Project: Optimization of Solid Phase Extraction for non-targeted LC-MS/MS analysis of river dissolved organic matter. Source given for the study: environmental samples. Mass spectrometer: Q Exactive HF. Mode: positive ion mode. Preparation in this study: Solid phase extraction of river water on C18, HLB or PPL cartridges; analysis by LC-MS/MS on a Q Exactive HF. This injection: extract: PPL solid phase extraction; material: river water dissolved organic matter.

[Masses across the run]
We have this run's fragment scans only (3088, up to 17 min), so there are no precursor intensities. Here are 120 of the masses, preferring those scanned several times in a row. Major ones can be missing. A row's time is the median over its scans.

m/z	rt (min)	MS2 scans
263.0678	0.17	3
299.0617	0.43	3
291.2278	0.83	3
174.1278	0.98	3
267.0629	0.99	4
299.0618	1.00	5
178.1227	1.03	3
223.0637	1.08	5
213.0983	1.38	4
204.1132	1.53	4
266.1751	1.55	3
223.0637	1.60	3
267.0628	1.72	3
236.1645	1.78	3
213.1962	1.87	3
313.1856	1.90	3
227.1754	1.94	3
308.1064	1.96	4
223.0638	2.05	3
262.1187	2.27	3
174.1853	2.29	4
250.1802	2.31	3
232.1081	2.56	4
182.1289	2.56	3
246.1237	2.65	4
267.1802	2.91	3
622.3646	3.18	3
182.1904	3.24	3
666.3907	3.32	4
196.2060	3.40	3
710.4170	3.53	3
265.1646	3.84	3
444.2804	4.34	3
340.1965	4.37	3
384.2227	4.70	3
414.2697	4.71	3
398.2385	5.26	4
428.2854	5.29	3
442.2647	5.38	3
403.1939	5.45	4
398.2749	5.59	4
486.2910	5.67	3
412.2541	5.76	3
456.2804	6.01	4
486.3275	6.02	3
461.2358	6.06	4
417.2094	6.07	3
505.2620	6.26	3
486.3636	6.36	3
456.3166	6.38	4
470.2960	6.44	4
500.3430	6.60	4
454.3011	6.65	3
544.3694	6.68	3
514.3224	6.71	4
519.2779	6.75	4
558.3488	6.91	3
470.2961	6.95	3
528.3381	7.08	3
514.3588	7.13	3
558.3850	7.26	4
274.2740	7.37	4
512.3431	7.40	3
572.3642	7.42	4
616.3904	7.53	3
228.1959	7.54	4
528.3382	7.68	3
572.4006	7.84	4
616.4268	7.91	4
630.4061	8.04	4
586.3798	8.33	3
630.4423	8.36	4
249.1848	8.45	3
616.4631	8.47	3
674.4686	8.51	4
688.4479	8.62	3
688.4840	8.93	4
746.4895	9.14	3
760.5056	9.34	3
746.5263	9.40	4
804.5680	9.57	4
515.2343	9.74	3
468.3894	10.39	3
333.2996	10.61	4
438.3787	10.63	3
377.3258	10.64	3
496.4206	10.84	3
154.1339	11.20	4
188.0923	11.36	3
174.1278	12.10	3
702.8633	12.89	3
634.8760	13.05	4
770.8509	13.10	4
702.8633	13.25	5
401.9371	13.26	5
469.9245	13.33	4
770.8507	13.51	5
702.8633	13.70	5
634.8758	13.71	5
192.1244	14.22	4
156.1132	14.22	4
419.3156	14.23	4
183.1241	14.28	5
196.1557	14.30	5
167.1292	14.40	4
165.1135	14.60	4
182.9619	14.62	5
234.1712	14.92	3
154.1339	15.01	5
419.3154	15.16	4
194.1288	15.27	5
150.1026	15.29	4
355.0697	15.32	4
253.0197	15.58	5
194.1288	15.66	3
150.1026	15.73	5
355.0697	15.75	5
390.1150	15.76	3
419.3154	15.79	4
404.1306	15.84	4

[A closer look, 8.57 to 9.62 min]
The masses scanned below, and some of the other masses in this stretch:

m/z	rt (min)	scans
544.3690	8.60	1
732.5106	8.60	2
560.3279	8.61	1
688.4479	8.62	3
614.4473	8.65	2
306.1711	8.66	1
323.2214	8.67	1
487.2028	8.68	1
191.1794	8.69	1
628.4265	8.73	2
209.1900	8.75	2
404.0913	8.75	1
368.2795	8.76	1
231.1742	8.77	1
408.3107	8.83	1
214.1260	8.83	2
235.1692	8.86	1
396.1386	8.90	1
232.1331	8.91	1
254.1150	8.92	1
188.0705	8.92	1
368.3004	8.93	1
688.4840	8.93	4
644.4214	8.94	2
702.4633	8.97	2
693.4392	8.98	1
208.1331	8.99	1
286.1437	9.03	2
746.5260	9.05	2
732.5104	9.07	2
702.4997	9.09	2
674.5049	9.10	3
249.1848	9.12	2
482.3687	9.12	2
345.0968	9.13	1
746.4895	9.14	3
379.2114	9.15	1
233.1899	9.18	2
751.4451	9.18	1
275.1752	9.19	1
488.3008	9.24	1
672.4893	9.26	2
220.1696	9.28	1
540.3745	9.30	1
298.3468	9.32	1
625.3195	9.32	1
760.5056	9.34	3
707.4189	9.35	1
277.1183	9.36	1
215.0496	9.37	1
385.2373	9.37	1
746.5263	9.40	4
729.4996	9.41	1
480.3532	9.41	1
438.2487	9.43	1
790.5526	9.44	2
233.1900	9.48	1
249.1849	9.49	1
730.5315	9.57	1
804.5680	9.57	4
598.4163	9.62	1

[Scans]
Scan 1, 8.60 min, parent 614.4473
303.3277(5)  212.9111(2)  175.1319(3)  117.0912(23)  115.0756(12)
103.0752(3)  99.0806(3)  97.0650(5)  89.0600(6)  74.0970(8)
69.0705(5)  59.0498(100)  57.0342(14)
Ion C30H64NO11+, likely [M+NH4]+ of C30H60O11; structure open. Likely class: Organooxygen compounds.
Annotated peaks:
- 117.0912 C6H13O2+
- 115.0756 C6H11O2+
- 97.0650 C6H9O+
- 89.0600 C4H9O2+
- 69.0705 C5H9+
- 59.0498 C3H7O+
- 57.0342 C3H5O+
Ranked candidates for C30H60O11 [M+NH4]+:
- CC(O)COC(C)COC(C)COC(C)COC(C)COC(C)COC(C)COC(C)COC(C)COCC1CO1 (in silico): 0.16
- CC(CO)OCC(C)OCC(C)OCC(C)OCC(C)OCC(C)OCC(C)OCC(C)OCC(C)OCC1CO1 (in silico): 0.06
- none of these: 0.78

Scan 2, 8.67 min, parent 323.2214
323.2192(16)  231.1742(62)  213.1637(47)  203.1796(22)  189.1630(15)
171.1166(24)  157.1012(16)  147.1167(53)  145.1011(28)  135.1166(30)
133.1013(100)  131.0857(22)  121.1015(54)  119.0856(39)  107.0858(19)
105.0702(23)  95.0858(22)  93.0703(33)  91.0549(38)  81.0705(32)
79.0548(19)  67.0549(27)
Level 3: related to the [M+H]+ ion of 3-HYDROXY-4-(SUCCIN-2-YL)-CARYOLANE delta-LACTONE, CC12CCC3C(CC3(C)C)C3(C1)OC(=O)CC(C(=O)O)C3CC2, with +H2 (+2.0157 Da). Ion C19H31O4+, neutral C19H30O4. The formula is firmer than the structure.
Annotated peaks:
- 323.2192 C19H31O4+ (precursor)
- 203.1796 C15H23+
- 171.1166 C13H15+
- 157.1012 C12H13+
- 147.1167 C11H15+
- 145.1011 C11H13+
- 135.1166 C10H15+
- 133.1013 C10H13+
- 131.0857 C10H11+
- 121.1015 C9H13+
- 119.0856 C9H11+
- 107.0858 C8H11+
- 105.0702 C8H9+
- 95.0858 C7H11+
- 93.0703 C7H9+
- 91.0549 C7H7+
- 81.0705 C6H9+
- 79.0548 C6H7+
- 67.0549 C5H7+

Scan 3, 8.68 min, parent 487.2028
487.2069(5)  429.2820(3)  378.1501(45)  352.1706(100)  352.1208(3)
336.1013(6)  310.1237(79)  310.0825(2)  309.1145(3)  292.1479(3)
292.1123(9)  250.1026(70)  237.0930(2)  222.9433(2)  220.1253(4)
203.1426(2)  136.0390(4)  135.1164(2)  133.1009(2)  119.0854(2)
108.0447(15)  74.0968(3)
Ion C29H28FN2O4+, likely [M+H]+ of C29H27FN2O4; structure open.
Annotated peaks:
- 487.2069 C29H28FN2O4+ (precursor)
- 292.1123 C22H14N+
- 250.1026 C17H13FN+
- 136.0390 C7H6NO2+
Ranked candidates for C29H27FN2O4 [M+H]+:
- CC(C)c1c(C(=O)Nc2ccc(O)cc2)c(-c2ccccc2)c(-c2ccc(F)cc2)n1CCC(=O)O (in silico): 0.22
- none of these: 0.78

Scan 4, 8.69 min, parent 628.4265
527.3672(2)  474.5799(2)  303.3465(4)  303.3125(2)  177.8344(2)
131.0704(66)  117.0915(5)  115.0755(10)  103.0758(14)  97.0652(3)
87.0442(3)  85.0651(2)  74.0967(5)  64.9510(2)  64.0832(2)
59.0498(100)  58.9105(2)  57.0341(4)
Ion C30H62NO12+, likely [M+NH4]+ of C30H58O12; structure open.
Annotated peaks:
- 131.0704 C6H11O3+
- 117.0915 C6H13O2+
- 115.0755 C6H11O2+
- 103.0758 C5H11O2+
- 59.0498 C3H7O+
- 57.0341 C3H5O+

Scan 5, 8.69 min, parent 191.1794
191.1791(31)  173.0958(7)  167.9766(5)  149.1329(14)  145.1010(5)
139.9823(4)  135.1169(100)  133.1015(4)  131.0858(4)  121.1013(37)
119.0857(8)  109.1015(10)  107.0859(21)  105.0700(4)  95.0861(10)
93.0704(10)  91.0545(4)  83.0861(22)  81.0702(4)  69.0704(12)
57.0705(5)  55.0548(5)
Composition C14H23+; not identified further.
Annotated peaks:
- 191.1791 C14H23+ (precursor)
- 149.1329 C11H17+
- 135.1169 C10H15+
- 121.1013 C9H13+
- 119.0857 C9H11+
- 109.1015 C8H13+
- 107.0859 C8H11+
- 95.0861 C7H11+
- 93.0704 C7H9+
- 91.0545 C7H7+
- 83.0861 C6H11+
- 69.0704 C5H9+
- 57.0705 C4H9+
- 55.0548 C4H7+

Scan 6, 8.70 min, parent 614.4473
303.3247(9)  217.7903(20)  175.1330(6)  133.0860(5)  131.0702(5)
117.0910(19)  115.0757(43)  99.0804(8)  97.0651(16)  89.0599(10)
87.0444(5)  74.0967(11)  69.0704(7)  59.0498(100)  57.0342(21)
Ion C30H64NO11+, likely [M+NH4]+ of C30H60O11; structure open. Likely class: Organooxygen compounds.
Annotated peaks:
- 175.1330 C9H19O3+
- 133.0860 C6H13O3+
- 131.0702 C6H11O3+
- 117.0910 C6H13O2+
- 115.0757 C6H11O2+
- 99.0804 C6H11O+
- 97.0651 C6H9O+
- 89.0599 C4H9O2+
- 87.0444 C4H7O2+
- 69.0704 C5H9+
- 59.0498 C3H7O+
- 57.0342 C3H5O+
Ranked candidates for C30H60O11 [M+NH4]+:
- CC(O)COC(C)COC(C)COC(C)COC(C)COC(C)COC(C)COC(C)COC(C)COCC1CO1 (in silico): 0.16
- CC(CO)OCC(C)OCC(C)OCC(C)OCC(C)OCC(C)OCC(C)OCC(C)OCC(C)OCC1CO1 (in silico): 0.06
- none of these: 0.78

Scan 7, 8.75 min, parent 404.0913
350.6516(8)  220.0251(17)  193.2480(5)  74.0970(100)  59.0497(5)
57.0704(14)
Low-mass fragments fit 74.0970 C4H12N+, 59.0497 C3H7O+, 57.0704 C4H9+.

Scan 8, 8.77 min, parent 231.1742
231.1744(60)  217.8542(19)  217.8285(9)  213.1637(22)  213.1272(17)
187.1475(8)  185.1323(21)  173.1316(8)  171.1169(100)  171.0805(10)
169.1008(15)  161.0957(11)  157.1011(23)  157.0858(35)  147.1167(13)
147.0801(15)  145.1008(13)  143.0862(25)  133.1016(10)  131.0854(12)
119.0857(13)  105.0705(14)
Composition C16H23O+; not identified further.
Annotated peaks:
- 231.1744 C16H23O+ (precursor)
- 213.1637 C16H21+
- 187.1475 C14H19+
- 185.1323 C14H17+
- 171.1169 C13H15+
- 169.1008 C13H13+
- 161.0957 C11H13O+
- 157.1011 C12H13+
- 147.1167 C11H15+
- 147.0801 C10H11O+
- 145.1008 C11H13+
- 143.0862 C11H11+
- 133.1016 C10H13+
- 131.0854 C10H11+
- 119.0857 C9H11+
- 105.0705 C8H9+

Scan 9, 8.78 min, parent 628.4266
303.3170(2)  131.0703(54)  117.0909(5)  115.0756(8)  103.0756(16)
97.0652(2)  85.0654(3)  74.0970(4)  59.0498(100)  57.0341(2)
Ion C30H62NO12+, likely [M+NH4]+ of C30H58O12; structure open.
Annotated peaks:
- 131.0703 C6H11O3+
- 117.0909 C6H13O2+
- 115.0756 C6H11O2+
- 103.0756 C5H11O2+
- 59.0498 C3H7O+

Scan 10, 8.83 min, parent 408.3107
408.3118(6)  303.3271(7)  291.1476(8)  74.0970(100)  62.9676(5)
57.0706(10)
Best ion formula, uncertain: C24H42NO4+.
Annotated peaks:
- 408.3118 C24H42NO4+ (precursor)
- 74.0970 C4H12N+
- 57.0706 C4H9+

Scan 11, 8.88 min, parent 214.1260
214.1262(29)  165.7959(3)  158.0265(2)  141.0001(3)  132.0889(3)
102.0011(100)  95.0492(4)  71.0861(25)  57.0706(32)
C11H19NOS, seen as [M+H]+; assigned to Octhilinone, CCCCCCCCn1sccc1=O.
Annotated peaks:
- 214.1262 C11H20NOS+ (precursor)
- 102.0011 C3H4NOS+
- 71.0861 C5H11+ (*CCCCC)
- 57.0706 C4H9+ (*CCCC)
Ranked candidates for C11H19NOS [M+H]+:
- Octhilinone, CCCCCCCCn1sccc1=O: 0.96
- none of these: 0.04

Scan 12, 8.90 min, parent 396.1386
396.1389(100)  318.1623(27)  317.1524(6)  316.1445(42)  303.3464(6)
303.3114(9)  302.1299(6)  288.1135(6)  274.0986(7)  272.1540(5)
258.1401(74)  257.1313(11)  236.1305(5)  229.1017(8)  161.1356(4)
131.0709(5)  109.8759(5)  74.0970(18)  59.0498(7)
Tentatively CC(C)c1nc(N(C)S(C)(=O)=O)nc(-c2ccc(F)cc2)c1CCC(=O)O or a related isomer (C18H22FN3O4S, [M+H]+).
Annotated peaks:
- 396.1389 C18H23FN3O4S+ (precursor)
- 318.1623 C17H21FN3O2+
- 302.1299 C16H17FN3O2+
- 288.1135 C18H14N3O+
- 258.1401 C15H17FN3+
- 257.1313 C12H21N2O2S+
- 236.1305 C10H19FNO4+
- 131.0709 C6H11O3+
- 74.0970 C4H12N+
- 59.0498 C3H7O+
Ranked candidates for C18H22FN3O4S [M+H]+:
- CC(C)c1nc(N(C)S(C)(=O)=O)nc(-c2ccc(F)cc2)c1CCC(=O)O: 0.41
- CC(=O)OCc1c(-c2ccc(F)cc2)nc(N(C)S(C)(=O)=O)nc1C(C)C (in silico): 0.06
- none of these: 0.53

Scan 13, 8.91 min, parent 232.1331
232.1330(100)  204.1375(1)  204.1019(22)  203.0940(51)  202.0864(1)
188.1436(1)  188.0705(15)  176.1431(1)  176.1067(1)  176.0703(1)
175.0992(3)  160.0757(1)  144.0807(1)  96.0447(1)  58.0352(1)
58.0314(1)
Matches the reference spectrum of 7-Diethylamino-4-methylcoumarin. Formula C14H17NO2, ion [M+H]+, structure c1cc(N(CC)CC)cc2oc(=O)cc(C)c12. Class: Coumarins and derivatives.
Annotated peaks:
- 232.1330 C14H18NO2+ (precursor)
- 204.1019 C12H14NO2+
- 203.0940 C12H13NO2+•
- 202.0864 C12H12NO2+
- 188.1436 C13H18N+
- 188.0705 C11H10NO2+
- 176.1431 C12H18N+
- 176.1067 C11H14NO+
- 176.0703 C10H10NO2+
- 160.0757 C10H10NO+
- 144.0807 C10H10N+
- 96.0447 C5H6NO+

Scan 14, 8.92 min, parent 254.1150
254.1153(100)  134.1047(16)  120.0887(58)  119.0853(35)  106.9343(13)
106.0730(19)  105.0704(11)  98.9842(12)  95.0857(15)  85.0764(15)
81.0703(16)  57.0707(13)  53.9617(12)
Appears at about the same time as scan 13, and the two masses fit one molecule, C14H17NO2, as [M+H]+ there and [M+Na]+ here. So this ion is probably C14H17NNaO2+.

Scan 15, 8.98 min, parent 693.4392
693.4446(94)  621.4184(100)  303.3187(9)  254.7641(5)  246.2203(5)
Ion C33H66NaO13+, likely [M+Na]+ of C33H66O13; structure open. This ion alone may not settle the call.
Annotated peaks:
- 693.4446 C33H66NaO13+ (precursor)
- 621.4184 C30H62NaO11+

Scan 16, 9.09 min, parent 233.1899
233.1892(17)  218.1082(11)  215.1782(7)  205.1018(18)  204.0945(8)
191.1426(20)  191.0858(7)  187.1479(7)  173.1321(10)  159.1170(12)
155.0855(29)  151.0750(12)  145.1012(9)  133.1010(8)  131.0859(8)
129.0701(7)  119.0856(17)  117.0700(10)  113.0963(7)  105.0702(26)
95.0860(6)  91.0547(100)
Composition C16H25O+; not identified further.
Annotated peaks:
- 233.1892 C16H25O+ (precursor)
- 191.1426 C13H19O+
- 187.1479 C14H19+
- 173.1321 C13H17+
- 159.1170 C12H15+
- 145.1012 C11H13+
- 133.1010 C10H13+
- 131.0859 C10H11+
- 119.0856 C9H11+
- 117.0700 C9H9+
- 113.0963 C7H13O+
- 105.0702 C8H9+
- 95.0860 C7H11+
- 91.0547 C7H7+

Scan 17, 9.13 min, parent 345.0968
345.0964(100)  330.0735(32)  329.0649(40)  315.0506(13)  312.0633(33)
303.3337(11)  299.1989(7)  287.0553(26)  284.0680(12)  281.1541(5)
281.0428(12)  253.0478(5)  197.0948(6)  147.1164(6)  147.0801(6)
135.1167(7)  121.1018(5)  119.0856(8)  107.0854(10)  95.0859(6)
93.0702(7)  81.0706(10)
Composition C18H17O7+; not identified further. Likely class: Flavonoids.
Annotated peaks:
- 345.0964 C18H17O7+ (precursor)
- 330.0735 C17H14O7+•
- 315.0506 C16H11O7+
- 312.0633 C17H12O6+•
- 287.0553 C15H11O6+
- 284.0680 C16H12O5+•
- 147.0801 C10H11O+
- 119.0856 C9H11+
- 107.0854 C8H11+
- 95.0859 C7H11+
- 93.0702 C7H9+
- 81.0706 C6H9+

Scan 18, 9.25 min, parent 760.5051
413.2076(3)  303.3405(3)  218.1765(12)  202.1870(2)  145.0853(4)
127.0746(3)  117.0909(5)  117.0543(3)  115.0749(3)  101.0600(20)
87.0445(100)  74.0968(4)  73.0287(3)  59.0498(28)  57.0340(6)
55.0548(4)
Low-mass fragments fit 117.0909 C6H13O2+, 101.0600 C5H9O2+, 87.0445 C4H7O2+, 57.0340 C3H5O+.

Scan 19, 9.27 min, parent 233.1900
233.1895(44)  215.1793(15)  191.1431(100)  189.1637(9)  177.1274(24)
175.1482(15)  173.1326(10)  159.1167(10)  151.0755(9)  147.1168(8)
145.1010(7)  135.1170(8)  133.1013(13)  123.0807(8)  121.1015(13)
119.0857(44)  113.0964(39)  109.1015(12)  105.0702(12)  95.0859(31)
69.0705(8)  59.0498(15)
Composition C16H25O+; not identified further.
Annotated peaks:
- 233.1895 C16H25O+ (precursor)
- 215.1793 C16H23+
- 191.1431 C13H19O+
- 189.1637 C14H21+
- 177.1274 C12H17O+
- 175.1482 C13H19+
- 173.1326 C13H17+
- 159.1167 C12H15+
- 147.1168 C11H15+
- 145.1010 C11H13+
- 135.1170 C10H15+
- 133.1013 C10H13+
- 123.0807 C8H11O+
- 121.1015 C9H13+
- 119.0857 C9H11+
- 113.0964 C7H13O+
- 109.1015 C8H13+
- 105.0702 C8H9+
- 95.0859 C7H11+
- 69.0705 C5H9+
- 59.0498 C3H7O+

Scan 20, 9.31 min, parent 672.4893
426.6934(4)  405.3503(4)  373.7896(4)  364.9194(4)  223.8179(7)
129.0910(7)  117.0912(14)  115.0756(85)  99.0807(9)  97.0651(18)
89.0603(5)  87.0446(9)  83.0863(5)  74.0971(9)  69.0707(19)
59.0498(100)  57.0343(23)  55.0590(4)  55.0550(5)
Ion C33H70NO12+, likely [M+NH4]+ of C33H66O12; structure open. Likely class: Organooxygen compounds.
Annotated peaks:
- 129.0910 C7H13O2+
- 117.0912 C6H13O2+
- 115.0756 C6H11O2+
- 99.0807 C6H11O+
- 97.0651 C6H9O+
- 89.0603 C4H9O2+
- 87.0446 C4H7O2+
- 83.0863 C6H11+
- 69.0707 C5H9+
- 59.0498 C3H7O+
- 57.0343 C3H5O+
- 55.0550 C4H7+
Ranked candidates for C33H66O12 [M+NH4]+:
- CC(O)COC(C)COC(C)COC(C)COC(C)COC(C)COC(C)COC(C)COC(C)COC(C)COCC1CO1 (in silico): 0.08
- CC(CO)OCC(C)OCC(C)OCC(C)OCC(C)OCC(C)OCC(C)OCC(C)OCC(C)OCC(C)OCC1CO1 (in silico): 0.03
- none of these: 0.89

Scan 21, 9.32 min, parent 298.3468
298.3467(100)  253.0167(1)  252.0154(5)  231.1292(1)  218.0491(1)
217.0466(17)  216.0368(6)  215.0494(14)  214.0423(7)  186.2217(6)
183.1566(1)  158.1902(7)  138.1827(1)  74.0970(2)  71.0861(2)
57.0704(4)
Best ion formula, uncertain: C20H44N+.

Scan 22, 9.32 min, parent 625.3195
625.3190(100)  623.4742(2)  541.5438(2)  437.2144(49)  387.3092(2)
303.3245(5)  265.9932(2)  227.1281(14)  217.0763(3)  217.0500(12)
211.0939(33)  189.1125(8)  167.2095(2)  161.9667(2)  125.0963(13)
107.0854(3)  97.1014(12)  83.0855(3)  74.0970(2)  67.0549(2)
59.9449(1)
Best ion formula, uncertain: C30H50NaO12+.
Annotated peaks:
- 625.3190 C30H50NaO12+ (precursor)
- 437.2144 C21H34NaO8+
- 227.1281 C12H19O4+
- 217.0500 C12H9O4+
- 211.0939 C9H16NaO4+
- 189.1125 C9H17O4+
- 125.0963 C8H13O+
- 107.0854 C8H11+
- 97.1014 C7H13+
- 83.0855 C6H11+
- 67.0549 C5H7+

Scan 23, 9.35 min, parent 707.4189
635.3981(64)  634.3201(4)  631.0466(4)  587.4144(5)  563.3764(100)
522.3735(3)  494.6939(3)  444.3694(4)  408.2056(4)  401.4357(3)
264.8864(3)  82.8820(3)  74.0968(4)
Ion C33H64NaO14+, likely [M+Na]+ of C33H64O14; structure open. Likely class: Carboxylic acids and derivatives. This ion alone may not settle the call.
Annotated peaks:
- 635.3981 C30H60NaO12+
- 587.4144 C30H60NaO9+
- 563.3764 C27H56NaO10+

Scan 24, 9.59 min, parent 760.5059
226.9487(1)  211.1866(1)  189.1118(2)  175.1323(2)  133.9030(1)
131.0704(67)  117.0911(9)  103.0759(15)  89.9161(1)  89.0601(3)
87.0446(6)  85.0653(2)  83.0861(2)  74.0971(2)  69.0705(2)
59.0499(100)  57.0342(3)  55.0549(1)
Low-mass fragments fit 131.0704 C6H11O3+, 117.0911 C6H13O2+, 103.0759 C5H11O2+, 87.0446 C4H7O2+.

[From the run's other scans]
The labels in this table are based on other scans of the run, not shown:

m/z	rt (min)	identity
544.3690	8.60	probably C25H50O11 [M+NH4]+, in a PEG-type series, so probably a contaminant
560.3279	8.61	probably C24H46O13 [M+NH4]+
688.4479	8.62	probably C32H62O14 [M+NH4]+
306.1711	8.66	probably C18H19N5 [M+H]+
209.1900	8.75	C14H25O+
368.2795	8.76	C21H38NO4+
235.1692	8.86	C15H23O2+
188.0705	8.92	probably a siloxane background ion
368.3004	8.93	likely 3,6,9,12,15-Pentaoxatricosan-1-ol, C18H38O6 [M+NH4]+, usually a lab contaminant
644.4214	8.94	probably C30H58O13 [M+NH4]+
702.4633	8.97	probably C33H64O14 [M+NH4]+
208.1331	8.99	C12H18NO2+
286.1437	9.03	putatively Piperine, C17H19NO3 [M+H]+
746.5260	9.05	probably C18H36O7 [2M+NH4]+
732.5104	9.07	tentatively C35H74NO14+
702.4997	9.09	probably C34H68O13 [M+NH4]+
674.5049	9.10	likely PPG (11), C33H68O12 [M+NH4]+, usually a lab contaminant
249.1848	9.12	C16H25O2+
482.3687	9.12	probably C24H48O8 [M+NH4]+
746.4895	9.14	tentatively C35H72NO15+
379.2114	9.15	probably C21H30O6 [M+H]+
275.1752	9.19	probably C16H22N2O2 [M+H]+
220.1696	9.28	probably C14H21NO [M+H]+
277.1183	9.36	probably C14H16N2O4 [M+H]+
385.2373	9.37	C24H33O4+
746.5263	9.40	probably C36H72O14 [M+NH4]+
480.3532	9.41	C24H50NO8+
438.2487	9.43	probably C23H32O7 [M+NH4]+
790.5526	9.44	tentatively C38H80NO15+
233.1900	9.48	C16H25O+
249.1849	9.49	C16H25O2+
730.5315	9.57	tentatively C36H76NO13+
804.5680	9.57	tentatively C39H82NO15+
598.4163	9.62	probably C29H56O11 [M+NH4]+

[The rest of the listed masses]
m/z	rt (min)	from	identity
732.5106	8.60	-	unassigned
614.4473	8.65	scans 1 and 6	probably C30H60O11 [M+NH4]+
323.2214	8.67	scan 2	probably C19H30O4 [M+H]+
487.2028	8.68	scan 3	probably C29H27FN2O4 [M+H]+
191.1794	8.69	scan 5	C14H23+
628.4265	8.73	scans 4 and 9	probably C30H58O12 [M+NH4]+
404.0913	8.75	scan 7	unassigned
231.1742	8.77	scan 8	C16H23O+
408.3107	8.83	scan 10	tentatively C24H42NO4+
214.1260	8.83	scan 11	Octhilinone, C11H19NOS [M+H]+, usually a lab contaminant
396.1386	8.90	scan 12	tentatively CC(C)c1nc(N(C)S(C)(=O)=O)nc(-c2ccc(F)cc2)c1CCC(=O)O or an isomer, C18H22FN3O4S [M+H]+
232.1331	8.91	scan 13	putatively 7-Diethylamino-4-methylcoumarin, C14H17NO2 [M+H]+, usually a lab contaminant
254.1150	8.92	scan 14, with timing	probably [M+Na]+ of the molecule that gives 232.1331 (putatively 7-Diethylamino-4-methylcoumarin), usually a lab contaminant
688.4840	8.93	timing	probably [M+NH4]+ of the molecule that gives 693.4392 (C33H66O13)
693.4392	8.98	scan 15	probably C33H66O13 [M+Na]+
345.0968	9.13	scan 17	C18H17O7+
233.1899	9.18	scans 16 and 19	C16H25O+
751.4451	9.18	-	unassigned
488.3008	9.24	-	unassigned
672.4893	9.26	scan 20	probably C33H66O12 [M+NH4]+
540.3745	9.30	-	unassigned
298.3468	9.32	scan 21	tentatively C20H44N+
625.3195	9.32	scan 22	tentatively C30H50NaO12+
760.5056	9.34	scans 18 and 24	unassigned
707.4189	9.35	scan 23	probably C33H64O14 [M+Na]+
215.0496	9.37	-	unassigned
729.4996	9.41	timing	probably [M+H]+ of the molecule that gives 746.5263 (C36H72O14)

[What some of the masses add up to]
- At 8.91 min, 2 masses probably come from one molecule, putatively 7-Diethylamino-4-methylcoumarin (C14H17NO2), usually a lab contaminant: 232.1331 [M+H]+ and 254.1150 [M+Na]+.
- At 8.98 min, 2 masses probably come from one molecule, C33H66O13: 693.4392 [M+Na]+ and 688.4840 [M+NH4]+.
- At 9.40 min, 2 masses probably come from one molecule, C36H72O14: 746.5263 [M+NH4]+ and 729.4996 [M+H]+.